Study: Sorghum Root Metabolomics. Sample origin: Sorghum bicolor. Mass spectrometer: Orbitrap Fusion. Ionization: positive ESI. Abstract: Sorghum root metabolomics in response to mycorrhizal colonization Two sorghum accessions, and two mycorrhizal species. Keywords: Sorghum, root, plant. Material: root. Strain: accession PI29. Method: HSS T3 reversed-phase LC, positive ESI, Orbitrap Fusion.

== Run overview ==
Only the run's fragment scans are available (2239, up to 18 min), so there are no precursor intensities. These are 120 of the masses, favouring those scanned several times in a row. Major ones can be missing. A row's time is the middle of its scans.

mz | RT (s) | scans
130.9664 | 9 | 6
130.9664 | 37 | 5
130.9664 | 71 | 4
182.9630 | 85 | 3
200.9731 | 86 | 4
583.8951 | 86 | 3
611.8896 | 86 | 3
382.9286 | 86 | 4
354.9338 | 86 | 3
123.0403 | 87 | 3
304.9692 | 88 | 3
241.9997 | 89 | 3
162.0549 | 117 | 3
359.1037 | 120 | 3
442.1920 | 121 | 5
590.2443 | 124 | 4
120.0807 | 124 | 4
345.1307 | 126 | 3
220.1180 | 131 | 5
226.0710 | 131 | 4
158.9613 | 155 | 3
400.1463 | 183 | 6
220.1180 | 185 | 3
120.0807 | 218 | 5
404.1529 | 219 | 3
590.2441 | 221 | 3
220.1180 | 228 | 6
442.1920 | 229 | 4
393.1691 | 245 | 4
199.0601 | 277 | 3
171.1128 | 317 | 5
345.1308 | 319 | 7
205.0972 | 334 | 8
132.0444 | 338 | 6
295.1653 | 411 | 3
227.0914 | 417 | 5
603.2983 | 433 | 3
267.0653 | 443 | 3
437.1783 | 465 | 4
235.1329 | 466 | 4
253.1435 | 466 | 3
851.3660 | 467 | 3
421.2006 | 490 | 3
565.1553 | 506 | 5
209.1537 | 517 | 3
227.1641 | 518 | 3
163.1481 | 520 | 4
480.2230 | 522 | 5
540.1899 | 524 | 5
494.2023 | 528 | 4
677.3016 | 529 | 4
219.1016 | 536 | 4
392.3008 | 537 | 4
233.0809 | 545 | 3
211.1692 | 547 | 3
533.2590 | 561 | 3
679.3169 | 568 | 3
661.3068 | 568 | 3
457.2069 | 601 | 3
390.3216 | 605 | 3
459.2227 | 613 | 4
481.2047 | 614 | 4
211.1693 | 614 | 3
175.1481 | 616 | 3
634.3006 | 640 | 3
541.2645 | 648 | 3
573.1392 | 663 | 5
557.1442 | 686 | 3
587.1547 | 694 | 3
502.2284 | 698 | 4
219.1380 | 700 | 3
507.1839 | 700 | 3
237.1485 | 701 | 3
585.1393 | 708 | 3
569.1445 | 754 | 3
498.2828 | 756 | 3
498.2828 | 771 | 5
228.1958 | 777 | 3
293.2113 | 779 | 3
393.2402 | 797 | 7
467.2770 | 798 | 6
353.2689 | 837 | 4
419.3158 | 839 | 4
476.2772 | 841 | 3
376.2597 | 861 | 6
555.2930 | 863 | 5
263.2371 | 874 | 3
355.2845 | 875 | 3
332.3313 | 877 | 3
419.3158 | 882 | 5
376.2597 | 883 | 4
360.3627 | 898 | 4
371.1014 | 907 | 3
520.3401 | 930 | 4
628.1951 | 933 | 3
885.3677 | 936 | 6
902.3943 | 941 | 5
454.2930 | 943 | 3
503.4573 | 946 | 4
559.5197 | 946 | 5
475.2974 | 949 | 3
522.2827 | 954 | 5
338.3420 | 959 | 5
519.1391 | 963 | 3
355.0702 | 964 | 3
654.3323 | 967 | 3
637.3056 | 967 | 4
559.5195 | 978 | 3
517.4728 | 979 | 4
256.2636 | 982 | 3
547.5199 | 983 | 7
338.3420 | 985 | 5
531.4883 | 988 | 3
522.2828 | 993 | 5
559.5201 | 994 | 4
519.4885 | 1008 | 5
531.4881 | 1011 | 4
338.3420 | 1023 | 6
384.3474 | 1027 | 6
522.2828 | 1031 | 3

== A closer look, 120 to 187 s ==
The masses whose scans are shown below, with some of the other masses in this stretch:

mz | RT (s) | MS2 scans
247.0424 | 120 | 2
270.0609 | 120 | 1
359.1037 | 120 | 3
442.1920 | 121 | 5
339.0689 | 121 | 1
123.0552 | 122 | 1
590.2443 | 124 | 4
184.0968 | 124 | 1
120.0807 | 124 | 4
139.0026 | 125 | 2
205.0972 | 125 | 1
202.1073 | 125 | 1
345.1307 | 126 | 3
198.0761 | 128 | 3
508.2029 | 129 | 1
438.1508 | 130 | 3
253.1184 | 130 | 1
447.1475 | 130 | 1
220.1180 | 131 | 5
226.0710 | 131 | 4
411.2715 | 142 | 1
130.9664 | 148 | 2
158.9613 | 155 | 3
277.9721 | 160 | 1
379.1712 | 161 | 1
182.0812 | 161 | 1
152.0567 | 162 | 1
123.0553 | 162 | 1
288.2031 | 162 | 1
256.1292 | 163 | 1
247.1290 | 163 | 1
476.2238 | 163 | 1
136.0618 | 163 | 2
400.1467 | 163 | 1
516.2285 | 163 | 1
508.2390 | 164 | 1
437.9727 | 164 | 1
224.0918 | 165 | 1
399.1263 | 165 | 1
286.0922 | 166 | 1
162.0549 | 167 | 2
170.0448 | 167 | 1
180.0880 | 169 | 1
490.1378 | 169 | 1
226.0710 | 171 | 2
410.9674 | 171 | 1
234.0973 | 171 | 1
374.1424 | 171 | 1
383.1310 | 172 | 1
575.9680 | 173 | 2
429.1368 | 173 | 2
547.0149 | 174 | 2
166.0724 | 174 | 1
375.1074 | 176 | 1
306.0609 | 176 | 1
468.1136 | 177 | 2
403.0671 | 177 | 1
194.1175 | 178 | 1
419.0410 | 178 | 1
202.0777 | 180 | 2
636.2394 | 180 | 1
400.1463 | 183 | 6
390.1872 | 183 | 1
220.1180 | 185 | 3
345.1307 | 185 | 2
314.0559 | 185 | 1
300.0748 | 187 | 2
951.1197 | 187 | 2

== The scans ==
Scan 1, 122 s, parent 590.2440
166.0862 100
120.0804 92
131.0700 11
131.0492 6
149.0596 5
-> Ion formula C26H40NO14+; adduct and structure open.
Assigned peaks: 120.0804 = C8H10N+; 131.0492 = C9H7O+; 131.0700 = C6H11O3+; 149.0596 = C9H9O2+; 166.0862 = C9H12NO2+

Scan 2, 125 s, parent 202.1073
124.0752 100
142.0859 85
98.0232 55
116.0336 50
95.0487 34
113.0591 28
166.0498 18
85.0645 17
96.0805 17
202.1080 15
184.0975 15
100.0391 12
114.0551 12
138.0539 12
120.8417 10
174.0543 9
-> Ion formula C9H16NO4+; adduct and structure open.
Assigned peaks: 85.0645 = C5H9O+; 95.0487 = C6H7O+; 96.0805 = C6H10N+; 98.0232 = C4H4NO2+; 100.0391 = C4H6NO2+; 113.0591 = C6H9O2+; 114.0551 = C5H8NO2+; 116.0336 = C4H6NO3+; 124.0752 = C7H10NO+; 138.0539 = C7H8NO2+; 142.0859 = C7H12NO2+; 202.1080 = C9H16NO4+ precursor

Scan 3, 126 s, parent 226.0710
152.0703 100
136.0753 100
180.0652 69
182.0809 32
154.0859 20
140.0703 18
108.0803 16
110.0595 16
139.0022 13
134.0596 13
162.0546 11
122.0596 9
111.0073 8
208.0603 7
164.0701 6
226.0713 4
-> Ion C10H12NO5+, likely [M+H]+ of C10H11NO5; structure open.
Assigned peaks: 108.0803 = C7H10N+; 110.0595 = C6H8NO+; 111.0073 = C5H3O3+; 122.0596 = C7H8NO+; 134.0596 = C8H8NO+; 136.0753 = C8H10NO+; 140.0703 = C7H10NO2+; 152.0703 = C8H10NO2+; 154.0859 = C8H12NO2+; 162.0546 = C9H8NO2+; 164.0701 = C9H10NO2+; 180.0652 = C9H10NO3+; 182.0809 = C9H12NO3+; 208.0603 = C10H10NO4+; 226.0713 = C10H12NO5+ precursor

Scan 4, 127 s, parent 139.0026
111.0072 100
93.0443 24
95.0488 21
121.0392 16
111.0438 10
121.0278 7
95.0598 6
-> Ion formula C6H3O4+; adduct and structure open.
Assigned peaks: 111.0072 = C5H3O3+

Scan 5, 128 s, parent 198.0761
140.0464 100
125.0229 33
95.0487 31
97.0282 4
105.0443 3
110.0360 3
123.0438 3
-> Ion formula C9H12NO4+; adduct and structure open.
Assigned peaks: 95.0487 = C6H7O+; 125.0229 = C6H5O3+; 140.0464 = C7H8O3+•

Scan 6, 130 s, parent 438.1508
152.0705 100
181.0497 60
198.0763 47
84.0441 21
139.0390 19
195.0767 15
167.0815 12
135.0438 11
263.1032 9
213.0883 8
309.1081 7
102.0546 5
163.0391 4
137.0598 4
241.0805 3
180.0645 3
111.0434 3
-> Ion formula C19H24N3O9+; adduct and structure open.
Assigned peaks: 84.0441 = C4H6NO+; 102.0546 = C4H8NO2+; 135.0438 = C8H7O2+; 139.0390 = C7H7O3+; 152.0705 = C8H10NO2+; 163.0391 = C9H7O3+; 167.0815 = C8H11N2O2+; 181.0497 = C9H9O4+; 195.0767 = C9H11N2O3+; 198.0763 = C9H12NO4+

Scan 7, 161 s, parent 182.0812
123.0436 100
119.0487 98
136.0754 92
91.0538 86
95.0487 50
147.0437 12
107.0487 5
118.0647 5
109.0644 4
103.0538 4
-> [M+H]+ of Tyrosine (C9H11NO3); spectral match. O=C(O)C(N)Cc1ccc(O)cc1.
Assigned peaks: 91.0538 = C7H7+ benzyl/tropylium; 95.0487 = C6H7O+ (*c1ccc(O)cc1); 103.0538 = C8H7+; 118.0647 = C8H8N+; 119.0487 = C8H7O+; 123.0436 = C7H7O2+; 136.0754 = C8H10NO+ tyrosine immonium; 147.0437 = C9H7O2+

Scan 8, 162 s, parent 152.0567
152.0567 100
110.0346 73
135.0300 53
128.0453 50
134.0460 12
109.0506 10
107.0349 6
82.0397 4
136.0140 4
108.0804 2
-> Putatively guanine (C5H5N5O, [M+H]+): Nc1nc(=O)c2[nH]cnc2[nH]1.
Assigned peaks: 109.0506 = C4H5N4+; 110.0346 = C4H4N3O+; 134.0460 = C5H4N5+; 135.0300 = C5H3N4O+; 152.0567 = C5H6N5O+ precursor

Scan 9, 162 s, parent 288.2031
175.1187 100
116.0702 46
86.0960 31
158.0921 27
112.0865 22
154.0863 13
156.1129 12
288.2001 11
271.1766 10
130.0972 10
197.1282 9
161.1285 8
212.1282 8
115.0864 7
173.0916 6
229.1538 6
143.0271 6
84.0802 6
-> [M+H]+ of C12H25N5O3. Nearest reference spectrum isoleucylarginine, CCC(C)C(N)C(=O)NC(CCCN=C(N)N)C(=O)O; the fit is partial, so an isomer is as likely.
Assigned peaks: 84.0802 = C5H10N+; 86.0960 = C5H12N+; 112.0865 = C5H10N3+; 115.0864 = C5H11N2O+; 116.0702 = C5H10NO2+; 130.0972 = C5H12N3O+; 156.1129 = C7H14N3O+; 158.0921 = C6H12N3O2+; 175.1187 = C6H15N4O2+; 229.1538 = C11H21N2O3+; 288.2001 = C12H26N5O3+ precursor

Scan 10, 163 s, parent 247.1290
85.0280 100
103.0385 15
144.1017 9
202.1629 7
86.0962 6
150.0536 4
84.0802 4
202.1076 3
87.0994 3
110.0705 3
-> Ion formula C10H19N2O5+; adduct and structure open.
Assigned peaks: 85.0280 = C4H5O2+; 86.0962 = C5H12N+; 103.0385 = C4H7O3+; 144.1017 = C7H14NO2+

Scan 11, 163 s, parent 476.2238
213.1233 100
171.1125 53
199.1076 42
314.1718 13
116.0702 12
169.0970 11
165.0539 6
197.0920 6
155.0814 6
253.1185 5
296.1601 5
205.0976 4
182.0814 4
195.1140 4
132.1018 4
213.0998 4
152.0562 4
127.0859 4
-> Ion C20H34N3O10+, likely [M+H]+ of C20H33N3O10; structure open.
Ranked candidates for C20H33N3O10 [M+H]+: CC(OC1OC(CO)C(O)C(O)C1O)C(N)C(=O)N1CCCC1C(=O)N1CCCC1C(=O)O (in silico) (16%); not listed (84%)
Assigned peaks: 116.0702 = C5H10NO2+; 155.0814 = C7H11N2O2+; 165.0539 = C9H9O3+; 169.0970 = C8H13N2O2+; 171.1125 = C8H15N2O2+; 197.0920 = C9H13N2O3+; 199.1076 = C9H15N2O3+; 213.1233 = C10H17N2O3+; 296.1601 = C14H22N3O4+; 314.1718 = C16H26O6+•

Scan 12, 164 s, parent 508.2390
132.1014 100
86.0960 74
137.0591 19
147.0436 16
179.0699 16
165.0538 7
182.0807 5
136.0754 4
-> Formula only (level 4): ion C22H38NO12+; adduct uncertain.
Assigned peaks: 137.0591 = C8H9O2+; 147.0436 = C9H7O2+; 165.0538 = C9H9O3+; 179.0699 = C10H11O3+; 182.0807 = C9H12NO3+

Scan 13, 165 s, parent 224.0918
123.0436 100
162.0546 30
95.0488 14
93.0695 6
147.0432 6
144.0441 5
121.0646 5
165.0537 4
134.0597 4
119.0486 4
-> Ion C11H14NO4+, likely [M+H]+ of C11H13NO4; structure open.
Assigned peaks: 93.0695 = C7H9+; 95.0488 = C6H7O+; 121.0646 = C8H9O+; 123.0436 = C7H7O2+; 134.0597 = C8H8NO+; 144.0441 = C9H6NO+; 147.0432 = C9H7O2+; 162.0546 = C9H8NO2+; 165.0537 = C9H9O3+

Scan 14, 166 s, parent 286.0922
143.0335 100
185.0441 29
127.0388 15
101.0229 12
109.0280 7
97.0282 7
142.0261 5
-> Ion formula C12H16NO7+; adduct and structure open.
Assigned peaks: 97.0282 = C5H5O2+; 101.0229 = C4H5O3+; 109.0280 = C6H5O2+; 127.0388 = C6H7O3+; 143.0335 = C6H7O4+; 185.0441 = C8H9O5+

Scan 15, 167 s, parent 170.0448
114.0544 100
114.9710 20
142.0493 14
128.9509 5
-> Ion formula C7H8NO4+; adduct and structure open.
Assigned peaks: 114.0544 = C5H8NO2+; 142.0493 = C6H8NO3+

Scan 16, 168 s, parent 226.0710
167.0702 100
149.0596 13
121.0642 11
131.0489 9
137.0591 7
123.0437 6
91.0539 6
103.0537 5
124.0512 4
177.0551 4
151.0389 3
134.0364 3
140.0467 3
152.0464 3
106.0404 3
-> Best ion formula, uncertain: C10H12NO5+.
Assigned peaks: 91.0539 = C7H7+; 103.0537 = C8H7+; 121.0642 = C8H9O+; 123.0437 = C7H7O2+; 131.0489 = C9H7O+; 137.0591 = C8H9O2+; 149.0596 = C9H9O2+; 167.0702 = C9H11O3+

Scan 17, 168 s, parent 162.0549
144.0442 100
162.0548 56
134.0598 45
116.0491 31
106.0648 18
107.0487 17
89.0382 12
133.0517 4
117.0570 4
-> Ion formula C9H8NO2+; adduct and structure open.
Assigned peaks: 89.0382 = C7H5+; 106.0648 = C7H8N+; 107.0487 = C7H7O+; 116.0491 = C8H6N+; 134.0598 = C8H8NO+; 144.0442 = C9H6NO+; 162.0548 = C9H8NO2+ precursor

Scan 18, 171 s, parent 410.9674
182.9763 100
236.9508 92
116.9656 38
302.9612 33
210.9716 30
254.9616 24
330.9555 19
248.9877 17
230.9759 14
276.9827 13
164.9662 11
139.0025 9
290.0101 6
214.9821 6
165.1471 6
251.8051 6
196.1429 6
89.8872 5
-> Likely inorganic or metal-containing ion.

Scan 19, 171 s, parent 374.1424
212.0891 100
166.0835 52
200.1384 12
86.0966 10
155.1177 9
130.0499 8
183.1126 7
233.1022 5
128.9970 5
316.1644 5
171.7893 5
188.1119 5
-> Best ion formula, uncertain: C14H25NNaO9+. A better scan would help confirm this.
Assigned peaks: 86.0966 = C5H12N+; 130.0499 = C5H8NO3+; 166.0835 = C7H13NNaO2+; 212.0891 = C8H15NNaO4+

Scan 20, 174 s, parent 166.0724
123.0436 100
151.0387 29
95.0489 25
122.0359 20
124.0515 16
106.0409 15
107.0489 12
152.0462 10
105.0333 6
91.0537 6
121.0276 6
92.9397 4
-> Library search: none. No formula scored well. Low-mass fragments fit 123.0436 C7H7O2+, 121.0276 C7H5O2+, 107.0489 C7H7O+, 95.0489 C6H7O+, 91.0537 C7H7+.

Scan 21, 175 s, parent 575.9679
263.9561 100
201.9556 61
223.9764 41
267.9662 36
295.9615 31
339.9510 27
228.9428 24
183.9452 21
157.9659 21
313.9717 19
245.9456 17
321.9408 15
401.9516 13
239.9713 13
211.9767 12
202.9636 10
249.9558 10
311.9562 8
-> Likely inorganic or metal-containing ion.

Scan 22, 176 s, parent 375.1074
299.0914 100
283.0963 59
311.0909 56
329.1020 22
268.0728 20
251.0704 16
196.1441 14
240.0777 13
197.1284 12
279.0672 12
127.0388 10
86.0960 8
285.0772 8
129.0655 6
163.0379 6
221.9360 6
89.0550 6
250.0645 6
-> Ion C19H19O8+, likely [M+H]+ of C19H18O8; structure open.
Ranked candidates for C19H18O8 [M+H]+: COc1cc(C2Oc3c(OC)cc(C(=O)C(=O)O)cc3C2CO)ccc1O (in silico) (16%); not listed (84%)
Assigned peaks: 127.0388 = C6H7O3+; 163.0379 = C9H7O3+; 240.0777 = C15H12O3+•; 251.0704 = C16H11O3+; 268.0728 = C16H12O4+•; 283.0963 = C17H15O4+; 299.0914 = C17H15O5+; 311.0909 = C18H15O5+

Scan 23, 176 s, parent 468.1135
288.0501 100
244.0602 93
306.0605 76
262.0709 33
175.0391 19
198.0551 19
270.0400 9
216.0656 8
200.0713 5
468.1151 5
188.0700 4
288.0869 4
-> Best ion formula, uncertain: C20H22NO12+.
Assigned peaks: 175.0391 = C10H7O3+; 188.0700 = C11H10NO2+; 198.0551 = C12H8NO2+; 216.0656 = C12H10NO3+; 244.0602 = C13H10NO4+; 262.0709 = C13H12NO5+; 288.0501 = C14H10NO6+; 306.0605 = C14H12NO7+; 468.1151 = C20H22NO12+ precursor

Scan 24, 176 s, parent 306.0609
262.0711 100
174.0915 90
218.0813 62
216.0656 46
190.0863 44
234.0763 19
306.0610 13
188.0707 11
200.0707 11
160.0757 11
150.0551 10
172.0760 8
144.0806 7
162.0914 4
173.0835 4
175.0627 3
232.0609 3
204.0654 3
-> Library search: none. No formula scored well. Mass differences fit CO2 to 262.0711. Low-mass fragments fit 144.0806 C10H10N+.

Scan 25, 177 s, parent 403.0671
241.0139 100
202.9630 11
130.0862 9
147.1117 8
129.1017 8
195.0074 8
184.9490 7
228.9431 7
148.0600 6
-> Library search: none. No formula scored well. Mass differences fit C6H10O5 to 241.0139. Low-mass fragments fit 148.0600 C5H10NO4+, 130.0862 C6H12NO2+, 129.1017 C6H13N2O+.

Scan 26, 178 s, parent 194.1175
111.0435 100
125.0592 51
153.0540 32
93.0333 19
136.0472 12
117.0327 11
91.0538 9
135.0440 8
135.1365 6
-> Ion formula C11H16NO2+; adduct and structure open.
Assigned peaks: 91.0538 = C7H7+; 93.0333 = C6H5O+; 111.0435 = C6H7O2+; 117.0327 = C8H5O+; 125.0592 = C7H9O2+; 135.0440 = C8H7O2+

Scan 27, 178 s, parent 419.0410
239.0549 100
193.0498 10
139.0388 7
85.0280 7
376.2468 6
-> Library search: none. Tentative formulas, best first: C16H17Cl2N2O7+, score 0.09. Low-mass fragments fit 139.0388 C7H7O3+, 85.0280 C4H5O2+.

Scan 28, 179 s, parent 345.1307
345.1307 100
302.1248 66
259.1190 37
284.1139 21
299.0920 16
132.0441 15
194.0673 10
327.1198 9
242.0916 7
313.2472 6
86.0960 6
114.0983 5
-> Reads as calcium adduct ion (CaC11H26N2O6Na+).

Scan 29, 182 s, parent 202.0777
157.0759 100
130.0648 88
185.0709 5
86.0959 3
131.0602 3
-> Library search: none. No formula scored well.

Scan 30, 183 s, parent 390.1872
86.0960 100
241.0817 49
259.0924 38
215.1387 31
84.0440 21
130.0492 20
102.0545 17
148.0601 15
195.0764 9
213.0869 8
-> [M+H]+ of C16H27N3O8; a weak lead is Leu-Glu-Glu, CC(C)CC(N)C(=O)NC(CCC(=O)O)C(=O)NC(CCC(=O)O)C(=O)O or something close to it.
Ranked candidates for C16H27N3O8 [M+H]+: Leu-Glu-Glu, CC(C)CC(N)C(=O)NC(CCC(=O)O)C(=O)NC(CCC(=O)O)C(=O)O (40%); Ile-Glu-Glu, CCC(C)C(N)C(=O)NC(CCC(=O)O)C(=O)NC(CCC(=O)O)C(=O)O (6%); not listed (54%)
Assigned peaks: 84.0440 = C4H6NO+; 86.0960 = C5H12N+; 102.0545 = C4H8NO2+; 130.0492 = C5H8NO3+; 148.0601 = C5H10NO4+; 195.0764 = C9H11N2O3+; 213.0869 = C9H13N2O4+; 215.1387 = C10H19N2O3+; 241.0817 = C10H13N2O5+; 259.0924 = C10H15N2O6+

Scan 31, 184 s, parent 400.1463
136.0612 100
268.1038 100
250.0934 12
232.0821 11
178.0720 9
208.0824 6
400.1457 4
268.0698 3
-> Ion C15H22N5O8+, likely [M+H]+ of C15H21N5O8; structure open.
Ranked candidates for C15H21N5O8 [M+H]+: OCC1OC(Nc2ncnc3c2ncn3C2OC(CO)C(O)C2O)C(O)C1O (15%); Nc1ncnc2c1ncn2C1OC(COC2OC(CO)C(O)C2O)C(O)C1O (4%); not listed (81%)
Assigned peaks: 136.0612 = C5H6N5+; 178.0720 = C7H8N5O+; 208.0824 = C8H10N5O2+; 232.0821 = C10H10N5O2+; 250.0934 = C10H12N5O3+; 268.1038 = C10H14N5O4+; 400.1457 = C15H22N5O8+ precursor

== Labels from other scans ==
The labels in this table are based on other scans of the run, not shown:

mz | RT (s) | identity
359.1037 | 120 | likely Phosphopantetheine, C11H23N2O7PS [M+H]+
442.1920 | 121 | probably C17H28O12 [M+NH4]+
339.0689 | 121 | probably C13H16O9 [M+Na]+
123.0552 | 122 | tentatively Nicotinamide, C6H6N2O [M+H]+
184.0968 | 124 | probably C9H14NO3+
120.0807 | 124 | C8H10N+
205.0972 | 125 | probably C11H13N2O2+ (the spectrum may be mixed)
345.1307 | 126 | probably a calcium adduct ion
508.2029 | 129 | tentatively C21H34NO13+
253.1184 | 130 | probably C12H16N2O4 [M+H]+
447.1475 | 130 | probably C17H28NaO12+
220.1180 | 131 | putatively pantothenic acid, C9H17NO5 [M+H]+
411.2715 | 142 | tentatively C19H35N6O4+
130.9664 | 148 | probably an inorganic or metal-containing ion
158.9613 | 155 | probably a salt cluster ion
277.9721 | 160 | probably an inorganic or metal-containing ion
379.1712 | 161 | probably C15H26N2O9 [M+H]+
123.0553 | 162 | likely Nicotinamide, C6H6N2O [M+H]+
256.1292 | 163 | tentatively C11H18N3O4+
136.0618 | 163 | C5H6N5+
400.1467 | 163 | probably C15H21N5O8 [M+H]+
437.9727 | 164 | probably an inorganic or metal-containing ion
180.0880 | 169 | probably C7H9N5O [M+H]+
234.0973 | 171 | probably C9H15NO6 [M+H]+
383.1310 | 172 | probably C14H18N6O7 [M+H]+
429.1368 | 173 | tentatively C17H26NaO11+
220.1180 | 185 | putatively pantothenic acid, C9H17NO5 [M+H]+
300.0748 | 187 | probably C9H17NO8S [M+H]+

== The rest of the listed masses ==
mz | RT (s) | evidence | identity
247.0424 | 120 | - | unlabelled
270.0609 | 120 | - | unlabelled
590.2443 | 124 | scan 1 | C26H40NO14+
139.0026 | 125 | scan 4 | C6H3O4+
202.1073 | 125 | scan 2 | C9H16NO4+
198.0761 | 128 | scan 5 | C9H12NO4+
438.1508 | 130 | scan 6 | C19H24N3O9+
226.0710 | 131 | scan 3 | probably C10H11NO5 [M+H]+
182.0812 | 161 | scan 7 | putatively Tyrosine, C9H11NO3 [M+H]+
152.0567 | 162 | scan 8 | putatively guanine, C5H5N5O [M+H]+
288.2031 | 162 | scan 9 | tentatively isoleucylarginine or an isomer, C12H25N5O3 [M+H]+
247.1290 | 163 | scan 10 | C10H19N2O5+
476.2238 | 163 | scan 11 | probably C20H33N3O10 [M+H]+
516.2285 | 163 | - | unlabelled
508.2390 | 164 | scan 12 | C22H38NO12+
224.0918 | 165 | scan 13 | probably C11H13NO4 [M+H]+
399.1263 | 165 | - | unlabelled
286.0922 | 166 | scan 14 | C12H16NO7+
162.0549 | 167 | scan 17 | C9H8NO2+
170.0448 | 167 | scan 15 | C7H8NO4+
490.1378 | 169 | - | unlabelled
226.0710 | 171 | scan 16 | tentatively C10H12NO5+
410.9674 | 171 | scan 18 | probably an inorganic or metal-containing ion
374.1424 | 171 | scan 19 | tentatively C14H25NNaO9+
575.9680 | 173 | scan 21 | probably an inorganic or metal-containing ion
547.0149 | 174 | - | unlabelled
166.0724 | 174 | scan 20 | unlabelled
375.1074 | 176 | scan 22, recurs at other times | probably C19H18O8 [M+H]+ (perhaps background, or a peak's tail)
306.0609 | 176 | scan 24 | unlabelled
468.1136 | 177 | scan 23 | tentatively C20H22NO12+
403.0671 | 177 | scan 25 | unlabelled
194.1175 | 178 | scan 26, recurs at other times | C11H16NO2+ (perhaps background, or a peak's tail)
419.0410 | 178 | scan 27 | unlabelled
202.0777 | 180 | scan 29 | unlabelled
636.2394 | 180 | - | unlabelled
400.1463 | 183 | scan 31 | probably C15H21N5O8 [M+H]+
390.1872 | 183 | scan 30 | tentatively Leu-Glu-Glu or an isomer, C16H27N3O8 [M+H]+
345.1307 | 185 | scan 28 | probably a calcium adduct ion
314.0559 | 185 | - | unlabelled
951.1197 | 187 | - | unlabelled